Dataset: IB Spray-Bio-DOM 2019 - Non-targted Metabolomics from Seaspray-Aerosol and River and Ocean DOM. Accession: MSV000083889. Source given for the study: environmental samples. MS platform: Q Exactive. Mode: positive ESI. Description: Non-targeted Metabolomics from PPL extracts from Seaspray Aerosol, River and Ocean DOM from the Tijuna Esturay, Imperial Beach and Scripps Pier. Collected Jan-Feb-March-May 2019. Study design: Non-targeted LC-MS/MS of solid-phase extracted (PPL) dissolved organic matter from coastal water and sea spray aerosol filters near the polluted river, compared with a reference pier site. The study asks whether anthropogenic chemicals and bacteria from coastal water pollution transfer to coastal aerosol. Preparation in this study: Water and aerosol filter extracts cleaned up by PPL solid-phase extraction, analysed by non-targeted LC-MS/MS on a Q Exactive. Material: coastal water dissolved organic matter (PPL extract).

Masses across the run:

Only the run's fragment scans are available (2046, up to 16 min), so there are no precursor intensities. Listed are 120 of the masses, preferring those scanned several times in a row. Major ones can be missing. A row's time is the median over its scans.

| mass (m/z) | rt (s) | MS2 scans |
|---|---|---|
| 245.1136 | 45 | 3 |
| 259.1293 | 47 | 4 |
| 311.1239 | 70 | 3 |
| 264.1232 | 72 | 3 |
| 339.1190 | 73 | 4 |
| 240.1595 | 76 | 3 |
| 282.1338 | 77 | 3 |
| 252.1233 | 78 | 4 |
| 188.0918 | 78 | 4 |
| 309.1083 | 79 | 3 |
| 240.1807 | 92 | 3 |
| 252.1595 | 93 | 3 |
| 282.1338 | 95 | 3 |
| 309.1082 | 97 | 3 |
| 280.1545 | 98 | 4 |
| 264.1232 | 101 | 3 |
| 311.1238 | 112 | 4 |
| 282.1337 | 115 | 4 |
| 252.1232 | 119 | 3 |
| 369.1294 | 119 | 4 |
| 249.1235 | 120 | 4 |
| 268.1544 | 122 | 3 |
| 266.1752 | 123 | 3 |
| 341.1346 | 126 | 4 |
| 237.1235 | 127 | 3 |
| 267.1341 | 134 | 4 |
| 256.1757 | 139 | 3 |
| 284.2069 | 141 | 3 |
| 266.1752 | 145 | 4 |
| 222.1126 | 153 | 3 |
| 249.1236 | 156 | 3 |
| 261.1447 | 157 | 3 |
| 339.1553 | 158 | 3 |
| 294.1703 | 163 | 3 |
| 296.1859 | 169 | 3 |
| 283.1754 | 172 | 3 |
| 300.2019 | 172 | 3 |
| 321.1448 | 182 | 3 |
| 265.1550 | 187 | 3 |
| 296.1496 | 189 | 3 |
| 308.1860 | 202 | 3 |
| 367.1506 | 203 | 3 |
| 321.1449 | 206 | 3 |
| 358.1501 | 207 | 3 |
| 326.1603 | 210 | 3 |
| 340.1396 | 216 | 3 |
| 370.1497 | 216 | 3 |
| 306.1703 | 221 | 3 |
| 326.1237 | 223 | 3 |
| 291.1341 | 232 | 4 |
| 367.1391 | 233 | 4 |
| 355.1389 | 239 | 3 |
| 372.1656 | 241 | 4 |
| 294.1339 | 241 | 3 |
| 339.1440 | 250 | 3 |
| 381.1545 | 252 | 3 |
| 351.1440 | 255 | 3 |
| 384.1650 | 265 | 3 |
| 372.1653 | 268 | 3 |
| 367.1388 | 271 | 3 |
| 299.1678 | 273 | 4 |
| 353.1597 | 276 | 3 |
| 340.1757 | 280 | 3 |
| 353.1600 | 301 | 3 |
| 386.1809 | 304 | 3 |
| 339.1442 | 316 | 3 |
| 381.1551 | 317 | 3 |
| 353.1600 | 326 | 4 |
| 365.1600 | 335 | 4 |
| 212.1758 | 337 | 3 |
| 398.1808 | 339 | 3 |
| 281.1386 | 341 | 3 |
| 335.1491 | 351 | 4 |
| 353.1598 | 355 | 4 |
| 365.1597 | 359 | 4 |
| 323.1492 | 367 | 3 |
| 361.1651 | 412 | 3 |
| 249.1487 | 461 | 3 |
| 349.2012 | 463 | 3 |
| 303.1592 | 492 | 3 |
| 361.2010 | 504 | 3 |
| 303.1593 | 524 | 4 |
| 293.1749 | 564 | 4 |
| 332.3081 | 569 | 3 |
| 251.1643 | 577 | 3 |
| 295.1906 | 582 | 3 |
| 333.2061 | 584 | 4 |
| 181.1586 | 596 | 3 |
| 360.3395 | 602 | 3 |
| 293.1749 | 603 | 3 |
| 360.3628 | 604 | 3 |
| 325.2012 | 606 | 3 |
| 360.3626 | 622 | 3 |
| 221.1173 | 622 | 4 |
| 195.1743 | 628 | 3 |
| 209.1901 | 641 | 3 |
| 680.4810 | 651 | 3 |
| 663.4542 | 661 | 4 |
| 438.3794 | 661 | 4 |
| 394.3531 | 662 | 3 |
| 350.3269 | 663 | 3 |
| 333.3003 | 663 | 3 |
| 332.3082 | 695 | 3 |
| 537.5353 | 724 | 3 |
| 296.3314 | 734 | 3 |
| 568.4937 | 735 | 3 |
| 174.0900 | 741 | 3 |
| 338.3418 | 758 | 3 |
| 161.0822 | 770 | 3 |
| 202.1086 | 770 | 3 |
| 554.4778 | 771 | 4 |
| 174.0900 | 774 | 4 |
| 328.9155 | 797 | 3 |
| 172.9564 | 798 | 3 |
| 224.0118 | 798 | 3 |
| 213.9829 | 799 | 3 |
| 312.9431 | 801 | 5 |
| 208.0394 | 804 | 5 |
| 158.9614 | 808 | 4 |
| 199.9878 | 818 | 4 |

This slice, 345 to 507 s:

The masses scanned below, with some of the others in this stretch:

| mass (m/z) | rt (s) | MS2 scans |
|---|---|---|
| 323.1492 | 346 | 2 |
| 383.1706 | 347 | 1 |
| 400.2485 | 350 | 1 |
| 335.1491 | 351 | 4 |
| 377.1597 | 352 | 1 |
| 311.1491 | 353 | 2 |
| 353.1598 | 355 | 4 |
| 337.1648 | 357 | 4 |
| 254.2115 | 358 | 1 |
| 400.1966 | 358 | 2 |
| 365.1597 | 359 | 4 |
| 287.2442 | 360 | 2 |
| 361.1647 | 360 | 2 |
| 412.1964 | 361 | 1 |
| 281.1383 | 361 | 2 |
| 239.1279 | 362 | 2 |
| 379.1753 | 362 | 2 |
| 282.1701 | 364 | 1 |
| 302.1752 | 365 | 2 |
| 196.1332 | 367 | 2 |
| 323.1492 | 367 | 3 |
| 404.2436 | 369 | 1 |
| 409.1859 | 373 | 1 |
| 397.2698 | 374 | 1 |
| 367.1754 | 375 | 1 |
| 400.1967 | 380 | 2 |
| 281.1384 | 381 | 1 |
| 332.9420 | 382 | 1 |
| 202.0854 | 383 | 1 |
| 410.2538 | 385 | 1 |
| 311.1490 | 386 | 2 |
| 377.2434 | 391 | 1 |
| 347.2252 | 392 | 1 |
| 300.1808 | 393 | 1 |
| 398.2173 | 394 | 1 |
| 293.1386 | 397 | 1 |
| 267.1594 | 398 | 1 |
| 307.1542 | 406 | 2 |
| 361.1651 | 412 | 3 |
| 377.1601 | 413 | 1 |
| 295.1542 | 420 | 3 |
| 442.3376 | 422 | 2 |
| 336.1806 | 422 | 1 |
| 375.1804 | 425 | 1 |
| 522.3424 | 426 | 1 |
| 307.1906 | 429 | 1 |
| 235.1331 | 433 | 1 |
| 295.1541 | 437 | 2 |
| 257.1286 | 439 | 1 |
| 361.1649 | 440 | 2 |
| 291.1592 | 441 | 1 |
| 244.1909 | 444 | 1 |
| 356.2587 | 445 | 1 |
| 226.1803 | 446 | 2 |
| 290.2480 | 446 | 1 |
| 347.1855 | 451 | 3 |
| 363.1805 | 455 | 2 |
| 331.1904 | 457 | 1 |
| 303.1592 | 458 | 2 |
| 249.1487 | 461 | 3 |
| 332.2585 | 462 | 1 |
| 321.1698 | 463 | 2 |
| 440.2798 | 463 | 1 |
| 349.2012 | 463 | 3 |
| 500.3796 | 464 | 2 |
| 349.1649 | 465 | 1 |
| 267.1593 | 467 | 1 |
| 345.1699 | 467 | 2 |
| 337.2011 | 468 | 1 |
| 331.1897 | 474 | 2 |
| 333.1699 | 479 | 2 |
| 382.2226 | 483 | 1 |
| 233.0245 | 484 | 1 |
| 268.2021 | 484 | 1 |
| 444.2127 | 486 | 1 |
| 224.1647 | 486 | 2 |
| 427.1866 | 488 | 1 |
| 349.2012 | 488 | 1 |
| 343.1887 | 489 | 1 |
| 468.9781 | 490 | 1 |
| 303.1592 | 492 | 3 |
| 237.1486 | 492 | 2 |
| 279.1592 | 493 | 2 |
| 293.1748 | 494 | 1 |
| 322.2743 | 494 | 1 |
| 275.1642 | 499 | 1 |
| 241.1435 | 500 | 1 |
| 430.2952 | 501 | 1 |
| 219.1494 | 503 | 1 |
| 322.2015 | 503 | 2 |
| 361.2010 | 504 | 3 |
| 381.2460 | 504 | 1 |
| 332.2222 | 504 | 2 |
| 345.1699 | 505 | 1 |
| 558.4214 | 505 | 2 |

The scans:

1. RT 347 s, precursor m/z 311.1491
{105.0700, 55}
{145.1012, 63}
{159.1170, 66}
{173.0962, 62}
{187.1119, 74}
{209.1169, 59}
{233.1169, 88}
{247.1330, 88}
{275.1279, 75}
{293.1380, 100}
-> Ion C16H23O6+, likely [M+H]+ of C16H22O6; structure open. Confidence 0.95.
Annotated peaks: 293.1380: C16H21O5+ (loss of H2O); 275.1279: C16H19O4+ (loss of 2 H2O); 247.1330: C15H19O3+ (loss of CH2O2 + H2O); 233.1169: C14H17O3+ (loss of C2H6O3); 209.1169: C12H17O3+; 187.1119: C13H15O+; 173.0962: C12H13O+; 159.1170: C12H15+; 105.0700: C8H9+

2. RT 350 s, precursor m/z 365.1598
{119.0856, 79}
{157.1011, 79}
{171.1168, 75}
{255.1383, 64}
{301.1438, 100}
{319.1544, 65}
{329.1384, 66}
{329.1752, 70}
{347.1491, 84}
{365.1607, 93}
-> Ion formula C19H25O7+; adduct and structure open. Confidence 1.00.
Annotated peaks: 365.1607: precursor; 347.1491: C19H23O6+ (loss of H2O); 329.1384: C19H21O5+ (loss of 2 H2O); 319.1544: C18H23O5+ (loss of CH2O2); 301.1438: C18H21O4+ (loss of CH2O2 + H2O); 255.1383: C17H19O2+; 171.1168: C13H15+; 157.1011: C12H13+; 119.0856: C9H11+

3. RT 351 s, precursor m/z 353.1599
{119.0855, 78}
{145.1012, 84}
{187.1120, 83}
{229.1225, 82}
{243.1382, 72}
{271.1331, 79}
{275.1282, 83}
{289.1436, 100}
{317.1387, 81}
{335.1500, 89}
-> Ion C18H25O7+, likely [M+H]+ of C18H24O7; structure open. Confidence 0.86.
Annotated peaks: 335.1500: C18H23O6+ (loss of H2O); 317.1387: C18H21O5+ (loss of 2 H2O); 289.1436: C17H21O4+ (loss of CH2O2 + H2O); 275.1282: C16H19O4+ (loss of C2H6O3); 271.1331: C17H19O3+; 243.1382: C16H19O2+; 229.1225: C15H17O2+; 187.1120: C13H15O+; 119.0855: C9H11+

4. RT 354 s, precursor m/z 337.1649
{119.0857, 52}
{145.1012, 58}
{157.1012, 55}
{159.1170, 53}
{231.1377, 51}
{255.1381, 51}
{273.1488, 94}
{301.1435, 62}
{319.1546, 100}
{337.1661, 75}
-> Ion formula C18H25O6+; adduct and structure open. Confidence 1.00.
Annotated peaks: 337.1661: precursor; 319.1546: C18H23O5+ (loss of H2O); 301.1435: C18H21O4+ (loss of 2 H2O); 273.1488: C17H21O3+ (loss of CH2O2 + H2O); 255.1381: C17H19O2+; 231.1377: C15H19O2+; 159.1170: C12H15+; 157.1012: C12H13+; 119.0857: C9H11+

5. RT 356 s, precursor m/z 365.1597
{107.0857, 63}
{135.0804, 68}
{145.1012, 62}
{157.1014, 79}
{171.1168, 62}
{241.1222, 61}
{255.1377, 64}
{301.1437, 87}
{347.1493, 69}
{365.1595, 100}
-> Ion formula C19H25O7+; adduct and structure open. Confidence 1.00.
Annotated peaks: 365.1595: precursor; 347.1493: C19H23O6+ (loss of H2O); 301.1437: C18H21O4+ (loss of CH2O2 + H2O); 255.1377: C17H19O2+; 241.1222: C16H17O2+; 171.1168: C13H15+; 157.1014: C12H13+; 107.0857: C8H11+

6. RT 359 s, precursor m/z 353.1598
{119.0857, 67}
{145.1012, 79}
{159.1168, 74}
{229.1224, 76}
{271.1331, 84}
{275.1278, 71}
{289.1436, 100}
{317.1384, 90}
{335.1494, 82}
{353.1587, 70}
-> Ion C18H25O7+, likely [M+H]+ of C18H24O7; structure open. Confidence 0.85.
Annotated peaks: 353.1587: precursor; 335.1494: C18H23O6+ (loss of H2O); 317.1384: C18H21O5+ (loss of 2 H2O); 289.1436: C17H21O4+ (loss of CH2O2 + H2O); 275.1278: C16H19O4+ (loss of C2H6O3); 271.1331: C17H19O3+; 229.1224: C15H17O2+; 159.1168: C12H15+; 119.0857: C9H11+

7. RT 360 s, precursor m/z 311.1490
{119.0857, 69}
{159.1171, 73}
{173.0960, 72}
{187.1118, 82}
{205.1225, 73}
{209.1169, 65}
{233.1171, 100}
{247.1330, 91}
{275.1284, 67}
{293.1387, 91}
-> Ion C16H23O6+, likely [M+H]+ of C16H22O6; structure open. Confidence 0.94.
Annotated peaks: 293.1387: C16H21O5+ (loss of H2O); 275.1284: C16H19O4+ (loss of 2 H2O); 247.1330: C15H19O3+ (loss of CH2O2 + H2O); 233.1171: C14H17O3+ (loss of C2H6O3); 209.1169: C12H17O3+; 205.1225: C13H17O2+; 187.1118: C13H15O+; 173.0960: C12H13O+; 159.1171: C12H15+; 119.0857: C9H11+

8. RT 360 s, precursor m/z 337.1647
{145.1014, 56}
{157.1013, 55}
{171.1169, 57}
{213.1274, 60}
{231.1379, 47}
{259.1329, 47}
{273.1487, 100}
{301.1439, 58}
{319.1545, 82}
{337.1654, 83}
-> Ion formula C18H25O6+; adduct and structure open. Confidence 1.00.
Annotated peaks: 337.1654: precursor; 319.1545: C18H23O5+ (loss of H2O); 301.1439: C18H21O4+ (loss of 2 H2O); 273.1487: C17H21O3+ (loss of CH2O2 + H2O); 259.1329: C16H19O3+ (loss of C2H6O3); 231.1379: C15H19O2+; 213.1274: C15H17O+; 171.1169: C13H15+; 157.1013: C12H13+

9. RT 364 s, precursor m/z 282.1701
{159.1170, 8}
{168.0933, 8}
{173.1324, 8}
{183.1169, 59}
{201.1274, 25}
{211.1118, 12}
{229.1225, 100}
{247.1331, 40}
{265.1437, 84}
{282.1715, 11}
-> Ion C15H24NO4+, likely [M+NH4]+ of C15H20O4; structure open. Confidence 0.99. Class: Prenol lipids.
Annotated peaks: 282.1715: precursor; 265.1437: C15H21O4+ (loss of NH3); 247.1331: C15H19O3+ (loss of H2O + NH3); 229.1225: C15H17O2+ (loss of 2 H2O + NH3); 211.1118: C15H15O+; 201.1274: C14H17O+; 183.1169: C14H15+; 173.1324: C13H17+; 159.1170: C12H15+

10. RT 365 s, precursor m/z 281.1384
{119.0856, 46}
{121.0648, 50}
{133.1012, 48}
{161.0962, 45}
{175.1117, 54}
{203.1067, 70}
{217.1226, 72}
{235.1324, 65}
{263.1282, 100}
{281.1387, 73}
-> Ion C15H21O5+, likely [M+H]+ of C15H20O5; structure open. Confidence 0.93.
Annotated peaks: 281.1387: precursor; 263.1282: C15H19O4+ (loss of H2O); 235.1324: C14H19O3+ (loss of CH2O2); 217.1226: C14H17O2+ (loss of CH2O2 + H2O); 203.1067: C13H15O2+ (loss of C2H6O3); 175.1117: C12H15O+; 121.0648: C8H9O+; 119.0856: C9H11+

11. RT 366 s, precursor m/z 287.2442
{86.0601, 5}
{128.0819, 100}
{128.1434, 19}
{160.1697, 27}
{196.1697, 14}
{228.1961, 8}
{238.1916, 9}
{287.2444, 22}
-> Ion C14H31N4O2+, likely [M+H]+ of C14H30N4O2; structure open. Confidence 0.95.
Annotated peaks: 287.2444: precursor; 238.1916: C13H24N3O+; 228.1961: C13H26NO2+ (loss of CH5N3); 196.1697: C12H22NO+ (loss of C2H9N3O); 160.1697: C9H22NO+; 128.1434: C8H18N+; 128.0819: C5H10N3O+; 86.0601: C4H8NO+

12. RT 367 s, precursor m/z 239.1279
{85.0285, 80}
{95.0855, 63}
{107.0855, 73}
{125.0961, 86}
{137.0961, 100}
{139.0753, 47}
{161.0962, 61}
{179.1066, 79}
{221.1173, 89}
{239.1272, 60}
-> Ion C13H19O4+, likely [M+H]+ of C13H18O4; structure open. Confidence 0.96.
Annotated peaks: 239.1272: precursor; 221.1173: C13H17O3+ (loss of H2O); 179.1066: C11H15O2+ (loss of C2H4O2); 139.0753: C8H11O2+; 137.0961: C9H13O+; 125.0961: C8H13O+; 107.0855: C8H11+; 95.0855: C7H11+; 85.0285: C4H5O2+

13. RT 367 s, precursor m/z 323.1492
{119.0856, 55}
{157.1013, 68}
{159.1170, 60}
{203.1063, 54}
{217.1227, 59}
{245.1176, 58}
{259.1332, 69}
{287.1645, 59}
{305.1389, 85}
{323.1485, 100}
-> Ion C17H23O6+, likely [M+H]+ of C17H22O6; structure open. Confidence 0.90.
Annotated peaks: 323.1485: precursor; 305.1389: C17H21O5+ (loss of H2O); 259.1332: C16H19O3+ (loss of CH2O2 + H2O); 245.1176: C15H17O3+ (loss of C2H6O3); 217.1227: C14H17O2+; 203.1063: C13H15O2+; 159.1170: C12H15+; 157.1013: C12H13+; 119.0856: C9H11+

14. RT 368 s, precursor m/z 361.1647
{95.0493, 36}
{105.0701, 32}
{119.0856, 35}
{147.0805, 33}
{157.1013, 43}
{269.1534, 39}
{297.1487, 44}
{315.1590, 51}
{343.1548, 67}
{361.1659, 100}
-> Ion formula C20H25O6+; adduct and structure open. Confidence 1.00.
Annotated peaks: 361.1659: precursor; 343.1548: C20H23O5+ (loss of H2O); 315.1590: C19H23O4+ (loss of CH2O2); 297.1487: C19H21O3+ (loss of CH2O2 + H2O); 269.1534: C18H21O2+ (loss of C2H4O4); 157.1013: C12H13+; 147.0805: C10H11O+; 119.0856: C9H11+; 105.0701: C8H9+; 95.0493: C6H7O+

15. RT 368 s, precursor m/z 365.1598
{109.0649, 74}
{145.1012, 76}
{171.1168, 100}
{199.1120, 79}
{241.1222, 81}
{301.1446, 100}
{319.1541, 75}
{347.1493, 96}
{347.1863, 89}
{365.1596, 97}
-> Ion C19H25O7+, likely [M+H]+ of C19H24O7; structure open. Confidence 0.92.
Annotated peaks: 365.1596: precursor; 347.1493: C19H23O6+ (loss of H2O); 319.1541: C18H23O5+ (loss of CH2O2); 301.1446: C18H21O4+ (loss of CH2O2 + H2O); 241.1222: C16H17O2+; 199.1120: C14H15O+; 171.1168: C13H15+; 109.0649: C7H9O+

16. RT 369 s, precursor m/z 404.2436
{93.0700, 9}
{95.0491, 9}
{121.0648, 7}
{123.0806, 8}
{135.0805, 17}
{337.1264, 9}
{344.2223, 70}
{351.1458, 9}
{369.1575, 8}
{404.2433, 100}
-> Ion C23H34NO5+, likely [M+H]+ of C23H33NO5; structure open. Confidence 0.92.
Annotated peaks: 404.2433: precursor; 344.2223: C21H30NO3+ (loss of C2H4O2); 123.0806: C8H11O+; 121.0648: C8H9O+; 95.0491: C6H7O+; 93.0700: C7H9+

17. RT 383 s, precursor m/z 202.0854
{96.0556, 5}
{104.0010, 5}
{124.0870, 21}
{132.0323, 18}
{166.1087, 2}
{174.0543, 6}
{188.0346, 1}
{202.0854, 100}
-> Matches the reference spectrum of Simazine. Formula C7H12ClN5, ion [M+H]+, structure CCNc1nc(Cl)nc(NCC)n1. Class: Organoheterocyclic compounds / Triazines.
Annotated peaks: 202.0854: precursor; 174.0543: C5H9ClN5+ (loss of C2H4); 166.1087: C7H12N5+ (loss of HCl); 132.0323: C4H7ClN3+ (loss of C3H6N2); 124.0870: C6H10N3+ (loss of CH3ClN2); 96.0556: C4H6N3+

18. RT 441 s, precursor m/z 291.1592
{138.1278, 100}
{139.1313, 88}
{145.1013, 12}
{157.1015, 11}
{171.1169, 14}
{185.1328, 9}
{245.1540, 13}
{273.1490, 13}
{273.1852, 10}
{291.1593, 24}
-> Ion formula C17H23O4+; adduct and structure open.

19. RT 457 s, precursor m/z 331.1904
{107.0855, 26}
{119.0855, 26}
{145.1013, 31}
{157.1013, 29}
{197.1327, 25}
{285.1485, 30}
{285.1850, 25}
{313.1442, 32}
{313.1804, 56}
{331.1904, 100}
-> Ion formula C20H27O4+; adduct and structure open. Confidence 1.00.
Annotated peaks: 331.1904: precursor; 313.1804: C20H25O3+ (loss of H2O); 285.1850: C19H25O2+ (loss of CH2O2); 285.1485: C18H21O3+ (loss of C2H6O); 197.1327: C15H17+; 157.1013: C12H13+; 119.0855: C9H11+; 107.0855: C8H11+

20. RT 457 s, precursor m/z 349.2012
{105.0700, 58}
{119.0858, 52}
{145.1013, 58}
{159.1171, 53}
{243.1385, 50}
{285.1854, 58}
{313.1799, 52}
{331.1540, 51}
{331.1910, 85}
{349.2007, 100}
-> Ion formula C20H29O5+; adduct and structure open. Confidence 1.00.
Annotated peaks: 349.2007: precursor; 331.1910: C20H27O4+ (loss of H2O); 313.1799: C20H25O3+ (loss of 2 H2O); 285.1854: C19H25O2+ (loss of CH2O2 + H2O); 243.1385: C16H19O2+; 159.1171: C12H15+; 119.0858: C9H11+; 105.0700: C8H9+

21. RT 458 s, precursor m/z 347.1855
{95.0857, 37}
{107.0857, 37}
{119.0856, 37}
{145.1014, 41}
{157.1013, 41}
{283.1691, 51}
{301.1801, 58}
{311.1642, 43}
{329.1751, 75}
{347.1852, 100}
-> Ion formula C20H27O5+; adduct and structure open. Confidence 1.00.
Annotated peaks: 347.1852: precursor; 329.1751: C20H25O4+ (loss of H2O); 311.1642: C20H23O3+ (loss of 2 H2O); 301.1801: C19H25O3+ (loss of CH2O2); 283.1691: C19H23O2+ (loss of CH2O2 + H2O); 157.1013: C12H13+; 119.0856: C9H11+; 107.0857: C8H11+; 95.0857: C7H11+

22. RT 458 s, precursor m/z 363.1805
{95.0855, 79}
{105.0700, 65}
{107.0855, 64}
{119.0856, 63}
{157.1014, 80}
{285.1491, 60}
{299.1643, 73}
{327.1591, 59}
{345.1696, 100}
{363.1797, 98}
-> Ion C20H27O6+, likely [M+H]+ of C20H26O6; structure open. Confidence 0.91.
Annotated peaks: 363.1797: precursor; 345.1696: C20H25O5+ (loss of H2O); 327.1591: C20H23O4+ (loss of 2 H2O); 299.1643: C19H23O3+ (loss of CH2O2 + H2O); 285.1491: C18H21O3+ (loss of C2H6O3); 157.1014: C12H13+; 119.0856: C9H11+; 107.0855: C8H11+; 105.0700: C8H9+; 95.0855: C7H11+

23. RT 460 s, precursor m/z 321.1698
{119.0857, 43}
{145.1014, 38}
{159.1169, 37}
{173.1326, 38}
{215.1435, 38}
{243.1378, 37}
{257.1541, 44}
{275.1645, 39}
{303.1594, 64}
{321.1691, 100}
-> Ion C18H25O5+, likely [M+H]+ of C18H24O5; structure open. Confidence 0.89.
Annotated peaks: 321.1691: precursor; 303.1594: C18H23O4+ (loss of H2O); 275.1645: C17H23O3+ (loss of CH2O2); 257.1541: C17H21O2+ (loss of CH2O2 + H2O); 243.1378: C16H19O2+ (loss of C2H6O3); 215.1435: C15H19O+; 173.1326: C13H17+; 159.1169: C12H15+; 119.0857: C9H11+

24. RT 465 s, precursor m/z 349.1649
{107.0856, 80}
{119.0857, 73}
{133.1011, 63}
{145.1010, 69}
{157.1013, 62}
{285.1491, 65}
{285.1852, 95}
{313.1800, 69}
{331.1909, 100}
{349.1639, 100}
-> Ion formula C19H25O6+; adduct and structure open. Confidence 1.00.
Annotated peaks: 349.1639: precursor; 285.1491: C18H21O3+ (loss of CH2O2 + H2O); 157.1013: C12H13+; 119.0857: C9H11+; 107.0856: C8H11+

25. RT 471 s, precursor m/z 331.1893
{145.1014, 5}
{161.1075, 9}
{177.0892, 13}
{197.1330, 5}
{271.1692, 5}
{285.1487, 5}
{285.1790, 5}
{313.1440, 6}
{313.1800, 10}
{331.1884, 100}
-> Losses from the precursor: H2O to 313.1800, C2H6O to 285.1487, C2H4O2 to 271.1692. No confident formula. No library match.

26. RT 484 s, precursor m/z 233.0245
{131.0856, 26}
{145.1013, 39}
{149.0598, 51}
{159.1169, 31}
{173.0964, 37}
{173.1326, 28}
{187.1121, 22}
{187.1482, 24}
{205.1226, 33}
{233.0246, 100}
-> No confident formula. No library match.

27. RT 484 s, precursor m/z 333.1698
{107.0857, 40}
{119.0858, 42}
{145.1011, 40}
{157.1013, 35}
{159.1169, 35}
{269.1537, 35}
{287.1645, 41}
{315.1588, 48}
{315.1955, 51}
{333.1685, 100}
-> Ion formula C19H25O5+; adduct and structure open. Confidence 1.00.
Annotated peaks: 333.1685: precursor; 315.1588: C19H23O4+ (loss of H2O); 287.1645: C18H23O3+ (loss of CH2O2); 269.1537: C18H21O2+ (loss of CH2O2 + H2O); 159.1169: C12H15+; 157.1013: C12H13+; 119.0858: C9H11+; 107.0857: C8H11+

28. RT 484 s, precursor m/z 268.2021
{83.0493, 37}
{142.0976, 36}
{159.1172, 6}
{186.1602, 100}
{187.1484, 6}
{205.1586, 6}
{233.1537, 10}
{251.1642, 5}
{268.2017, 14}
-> Best ion formula, uncertain: C14H26N3O2+. Confidence 0.88.
Annotated peaks: 268.2017: precursor; 186.1602: C9H20N3O+ (loss of C5H6O); 159.1172: C12H15+; 142.0976: C6H12N3O+; 83.0493: C5H7O+

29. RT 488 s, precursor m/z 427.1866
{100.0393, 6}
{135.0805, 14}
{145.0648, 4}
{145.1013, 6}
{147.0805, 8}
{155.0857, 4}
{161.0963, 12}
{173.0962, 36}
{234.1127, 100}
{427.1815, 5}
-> [M+H]+ of C23H26N2O6; best candidate, uncertain: CC(C)(c1ccc(OCC2CNC(=O)O2)cc1)c1ccc(OCC2CNC(=O)O2)cc1. Confidence 0.55.
Annotated peaks: 234.1127: C13H16NO3+; 173.0962: C12H13O+; 147.0805: C10H11O+; 100.0393: C4H6NO2+
Possible structures for C23H26N2O6 [M+H]+ (probability): CC(C)(c1ccc(OCC2CNC(=O)O2)cc1)c1ccc(OCC2CNC(=O)O2)cc1 55%; none of these 45%

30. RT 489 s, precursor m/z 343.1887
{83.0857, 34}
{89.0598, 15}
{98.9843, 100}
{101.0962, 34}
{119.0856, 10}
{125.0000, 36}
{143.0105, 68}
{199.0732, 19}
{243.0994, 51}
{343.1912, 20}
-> Tentatively bis(2-butoxyethyl) 2-hydroxyethyl phosphate, CCCCOCCOP(=O)(OCCO)OCCOCCCC or a related isomer (C14H31O7P, [M+H]+). Confidence 0.51.
Annotated peaks: 343.1912: precursor; 243.0994: C8H20O6P+; 199.0732: C6H16O5P+; 143.0105: C2H8O5P+; 125.0000: C2H6O4P+; 119.0856: C9H11+; 101.0962: C6H13O+; 98.9843: H4O4P+; 89.0598: C4H9O2+; 83.0857: C6H11+
Possible structures for C14H31O7P [M+H]+ (probability): bis(2-butoxyethyl) 2-hydroxyethyl phosphate, CCCCOCCOP(=O)(OCCO)OCCOCCCC 23%; none of these 77%

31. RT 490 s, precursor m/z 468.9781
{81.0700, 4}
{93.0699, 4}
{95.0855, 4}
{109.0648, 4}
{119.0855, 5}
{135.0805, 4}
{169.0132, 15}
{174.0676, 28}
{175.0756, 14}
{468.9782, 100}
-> Small ions: 119.0855 C9H11+, 109.0648 C7H9O+, 95.0855 C7H11+, 93.0699 C7H9+, 81.0700 C6H9+. No confident formula. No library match.

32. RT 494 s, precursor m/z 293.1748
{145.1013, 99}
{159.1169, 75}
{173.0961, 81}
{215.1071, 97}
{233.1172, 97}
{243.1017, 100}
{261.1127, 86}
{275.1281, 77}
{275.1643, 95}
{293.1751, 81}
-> Ion formula C17H25O4+; adduct and structure open. Confidence 1.00.
Annotated peaks: 293.1751: precursor; 275.1643: C17H23O3+ (loss of H2O); 233.1172: C14H17O3+ (loss of C3H8O); 215.1071: C14H15O2+; 173.0961: C12H13O+; 159.1169: C12H15+

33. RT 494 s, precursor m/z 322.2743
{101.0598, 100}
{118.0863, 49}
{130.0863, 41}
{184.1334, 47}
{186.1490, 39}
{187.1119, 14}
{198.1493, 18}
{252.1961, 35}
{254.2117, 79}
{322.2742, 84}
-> Ion C20H36NO2+, likely [M+H]+ of C20H35NO2; structure open. Confidence 0.89.
Annotated peaks: 322.2742: precursor; 254.2117: C15H28NO2+ (loss of C5H8); 252.1961: C15H26NO2+ (loss of C5H10); 198.1493: C11H20NO2+; 186.1490: C10H20NO2+; 184.1334: C10H18NO2+; 130.0863: C6H12NO2+; 118.0863: C5H12NO2+; 101.0598: C5H9O2+

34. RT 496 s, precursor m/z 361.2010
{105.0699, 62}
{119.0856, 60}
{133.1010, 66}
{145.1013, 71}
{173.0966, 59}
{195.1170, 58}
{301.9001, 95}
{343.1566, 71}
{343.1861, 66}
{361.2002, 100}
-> Ion C21H29O5+, likely [M+H]+ of C21H28O5; structure open. Confidence 0.84.
Annotated peaks: 361.2002: precursor; 195.1170: C15H15+; 173.0966: C12H13O+; 119.0856: C9H11+; 105.0699: C8H9+
Possible structures for C21H28O5 [M+H]+ (probability): Cortisone, CC12CCC(=O)C=C1CCC1C2C(=O)CC2(C)C1CCC2(O)C(=O)CO 16%; COC1C(C(C)C)CC2OC23C2(C)CCC4=C(COC4=O)C2CC2OC213 6%; 15-Methoxymkapwanin, COC1C=C(CCC2(C)C(C)CCC34COC(=O)C3=CCCC42)C(=O)O1 5%; none of these 73%

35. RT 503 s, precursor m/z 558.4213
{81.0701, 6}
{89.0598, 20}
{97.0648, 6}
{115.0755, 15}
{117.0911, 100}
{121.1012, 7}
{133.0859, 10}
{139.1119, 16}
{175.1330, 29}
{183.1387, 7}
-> Ion C27H60NO10+, likely [M+NH4]+ of C27H56O10; structure open. Confidence 0.88. Class: Organooxygen compounds.
Annotated peaks: 183.1387: C11H19O2+; 175.1330: C9H19O3+; 139.1119: C9H15O+; 121.1012: C9H13+; 117.0911: C6H13O2+; 115.0755: C6H11O2+; 97.0648: C6H9O+; 89.0598: C4H9O2+; 81.0701: C6H9+

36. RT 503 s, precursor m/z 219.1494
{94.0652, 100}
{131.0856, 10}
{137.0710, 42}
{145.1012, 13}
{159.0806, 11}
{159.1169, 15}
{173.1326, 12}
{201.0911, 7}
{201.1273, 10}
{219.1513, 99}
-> Formula candidates: C13H19N2O+ 0.64. Top candidate: [M+H]+ of C13H18N2O. If C13H19N2O+: fragment formulas: 159.1169 C12H15+, 159.0806 C11H11O+, 137.0710 C7H9N2O+, 131.0856 C10H11+, 94.0652 C6H8N+. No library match.

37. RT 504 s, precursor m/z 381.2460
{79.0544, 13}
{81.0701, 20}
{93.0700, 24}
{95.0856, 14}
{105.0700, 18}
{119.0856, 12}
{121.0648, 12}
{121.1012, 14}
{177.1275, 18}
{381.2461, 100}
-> Formula candidates: C22H37O3S+ 0.55. If C22H37O3S+: peaks explained: 177.1275 C12H17O+, 121.1012 C9H13+, 121.0648 C8H9O+, 119.0856 C9H11+, 105.0700 C8H9+, 95.0856 C7H11+, 93.0700 C7H9+, 81.0701 C6H9+, 79.0544 C6H7+. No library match.

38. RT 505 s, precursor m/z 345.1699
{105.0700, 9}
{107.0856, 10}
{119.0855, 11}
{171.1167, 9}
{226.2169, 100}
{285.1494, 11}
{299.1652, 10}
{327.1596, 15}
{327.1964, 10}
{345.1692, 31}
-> Ion formula C20H25O5+; adduct and structure open.

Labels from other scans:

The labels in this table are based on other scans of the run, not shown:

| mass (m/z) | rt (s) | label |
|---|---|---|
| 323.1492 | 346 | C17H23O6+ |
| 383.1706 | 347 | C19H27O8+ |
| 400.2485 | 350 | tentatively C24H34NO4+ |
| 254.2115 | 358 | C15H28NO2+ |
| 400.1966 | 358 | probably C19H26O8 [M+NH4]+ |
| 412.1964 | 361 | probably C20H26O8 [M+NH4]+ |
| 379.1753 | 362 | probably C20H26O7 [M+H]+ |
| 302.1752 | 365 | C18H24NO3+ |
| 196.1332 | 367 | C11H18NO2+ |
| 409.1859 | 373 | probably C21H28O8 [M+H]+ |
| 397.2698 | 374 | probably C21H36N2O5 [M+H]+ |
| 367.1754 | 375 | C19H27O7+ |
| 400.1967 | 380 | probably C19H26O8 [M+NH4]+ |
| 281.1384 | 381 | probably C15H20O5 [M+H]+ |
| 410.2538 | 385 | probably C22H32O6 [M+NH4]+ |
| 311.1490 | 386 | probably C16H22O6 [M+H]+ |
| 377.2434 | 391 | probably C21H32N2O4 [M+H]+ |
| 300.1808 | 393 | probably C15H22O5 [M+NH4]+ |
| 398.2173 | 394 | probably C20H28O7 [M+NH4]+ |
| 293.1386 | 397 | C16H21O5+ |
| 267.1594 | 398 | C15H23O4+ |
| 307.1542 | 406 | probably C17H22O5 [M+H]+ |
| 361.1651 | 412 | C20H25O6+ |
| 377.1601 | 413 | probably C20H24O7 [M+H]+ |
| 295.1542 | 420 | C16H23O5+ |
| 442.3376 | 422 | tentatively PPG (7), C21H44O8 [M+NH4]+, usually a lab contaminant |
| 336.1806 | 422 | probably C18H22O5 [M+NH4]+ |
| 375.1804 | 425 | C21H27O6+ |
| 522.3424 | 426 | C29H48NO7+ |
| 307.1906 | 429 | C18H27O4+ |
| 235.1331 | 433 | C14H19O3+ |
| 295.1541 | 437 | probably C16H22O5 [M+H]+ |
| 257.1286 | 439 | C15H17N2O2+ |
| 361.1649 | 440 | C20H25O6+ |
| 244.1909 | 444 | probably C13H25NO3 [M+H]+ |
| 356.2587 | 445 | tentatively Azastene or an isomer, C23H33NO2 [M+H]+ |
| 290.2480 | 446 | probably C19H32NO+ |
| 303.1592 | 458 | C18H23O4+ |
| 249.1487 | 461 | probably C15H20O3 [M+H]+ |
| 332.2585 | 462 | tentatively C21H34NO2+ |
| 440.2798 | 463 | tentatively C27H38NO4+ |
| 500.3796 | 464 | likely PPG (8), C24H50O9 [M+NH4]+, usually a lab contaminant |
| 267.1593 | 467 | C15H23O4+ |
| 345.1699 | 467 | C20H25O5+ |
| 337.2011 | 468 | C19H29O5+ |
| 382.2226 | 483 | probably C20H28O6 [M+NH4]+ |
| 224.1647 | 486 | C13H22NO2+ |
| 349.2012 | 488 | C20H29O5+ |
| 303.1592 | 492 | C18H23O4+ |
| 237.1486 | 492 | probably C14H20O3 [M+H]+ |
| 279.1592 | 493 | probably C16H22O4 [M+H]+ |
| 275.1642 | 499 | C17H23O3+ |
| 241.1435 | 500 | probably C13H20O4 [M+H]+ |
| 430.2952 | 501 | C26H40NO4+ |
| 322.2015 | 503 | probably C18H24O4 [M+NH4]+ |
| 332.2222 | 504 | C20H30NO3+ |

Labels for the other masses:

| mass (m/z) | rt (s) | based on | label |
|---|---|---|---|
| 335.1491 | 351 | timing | probably [M+H-H2O]+ of the molecule that gives 353.1598 (C18H24O7) |
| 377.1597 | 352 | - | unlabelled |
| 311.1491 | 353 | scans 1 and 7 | probably C16H22O6 [M+H]+ |
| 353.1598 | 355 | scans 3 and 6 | probably C18H24O7 [M+H]+ |
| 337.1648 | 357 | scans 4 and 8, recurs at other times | C18H25O6+ (perhaps background, or a peak's tail) |
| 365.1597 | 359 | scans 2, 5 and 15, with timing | probably [M+H-H2O]+ of the molecule that gives 400.1966 (C19H26O8) |
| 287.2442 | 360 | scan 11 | probably C14H30N4O2 [M+H]+ |
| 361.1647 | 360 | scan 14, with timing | probably [M+H-H2O]+ of the molecule that gives 379.1753 (C20H26O7) |
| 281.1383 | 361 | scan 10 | probably C15H20O5 [M+H]+ |
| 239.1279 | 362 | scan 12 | probably C13H18O4 [M+H]+ |
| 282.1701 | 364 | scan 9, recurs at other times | probably C15H20O4 [M+NH4]+ (perhaps background, or a peak's tail) |
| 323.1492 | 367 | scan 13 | probably C17H22O6 [M+H]+ |
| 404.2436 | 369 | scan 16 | probably C23H33NO5 [M+H]+ |
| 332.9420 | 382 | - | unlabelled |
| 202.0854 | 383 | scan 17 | putatively Simazine, C7H12ClN5 [M+H]+ |
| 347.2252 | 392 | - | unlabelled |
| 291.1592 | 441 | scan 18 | probably C17H23O4+ |
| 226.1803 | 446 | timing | probably [M+H-H2O]+ of the molecule that gives 244.1909 (C13H25NO3) |
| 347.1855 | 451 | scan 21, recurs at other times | C20H27O5+ (perhaps background, or a peak's tail) |
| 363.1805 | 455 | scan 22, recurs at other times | probably C20H26O6 [M+H]+ (perhaps background, or a peak's tail) |
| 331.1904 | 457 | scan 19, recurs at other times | C20H27O4+ (perhaps background, or a peak's tail) |
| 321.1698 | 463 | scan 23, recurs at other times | probably C18H24O5 [M+H]+ (perhaps background, or a peak's tail) |
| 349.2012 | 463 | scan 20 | C20H29O5+ |
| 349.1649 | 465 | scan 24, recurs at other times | C19H25O6+ (perhaps background, or a peak's tail) |
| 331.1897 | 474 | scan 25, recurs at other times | unlabelled (perhaps background, or a peak's tail) |
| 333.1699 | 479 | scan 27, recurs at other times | C19H25O5+ (perhaps background, or a peak's tail) |
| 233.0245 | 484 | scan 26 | unlabelled |
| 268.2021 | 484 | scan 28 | tentatively C14H26N3O2+ |
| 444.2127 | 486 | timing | probably [M+NH4]+ of the molecule that gives 427.1866 (C23H26N2O6), usually a lab contaminant |
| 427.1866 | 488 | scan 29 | tentatively CC(C)(c1ccc(OCC2CNC(=O)O2)cc1)c1ccc(OCC2CNC(=O)O2)cc1, C23H26N2O6 [M+H]+, usually a lab contaminant |
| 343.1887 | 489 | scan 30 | tentatively bis(2-butoxyethyl) 2-hydroxyethyl phosphate or an isomer, C14H31O7P [M+H]+, usually a lab contaminant |
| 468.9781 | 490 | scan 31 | unlabelled |
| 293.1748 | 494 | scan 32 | C17H25O4+ |
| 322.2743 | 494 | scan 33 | probably C20H35NO2 [M+H]+ |
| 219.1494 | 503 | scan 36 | unlabelled |
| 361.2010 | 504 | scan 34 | probably C21H28O5 [M+H]+ |
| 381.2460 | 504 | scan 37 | unlabelled |
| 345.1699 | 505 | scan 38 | probably C20H25O5+ |
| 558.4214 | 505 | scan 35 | probably C27H56O10 [M+NH4]+ |

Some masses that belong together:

- At 355 s, 2 masses probably come from one molecule, C18H24O7: 353.1598 [M+H]+ and 335.1491 [M+H-H2O]+.
- At 358 s, 2 masses probably come from one molecule, C19H26O8: 400.1966 [M+NH4]+ and 365.1597 [M+H-H2O]+.
- At 362 s, 2 masses probably come from one molecule, C20H26O7: 379.1753 [M+H]+ and 361.1647 [M+H-H2O]+.
- At 444 s, 2 masses probably come from one molecule, C13H25NO3: 244.1909 [M+H]+ and 226.1803 [M+H-H2O]+.
- At 488 s, 2 masses probably come from one molecule, tentatively CC(C)(c1ccc(OCC2CNC(=O)O2)cc1)c1ccc(OCC2CNC(=O)O2)cc1 (C23H26N2O6), usually a lab contaminant: 427.1866 [M+H]+ and 444.2127 [M+NH4]+.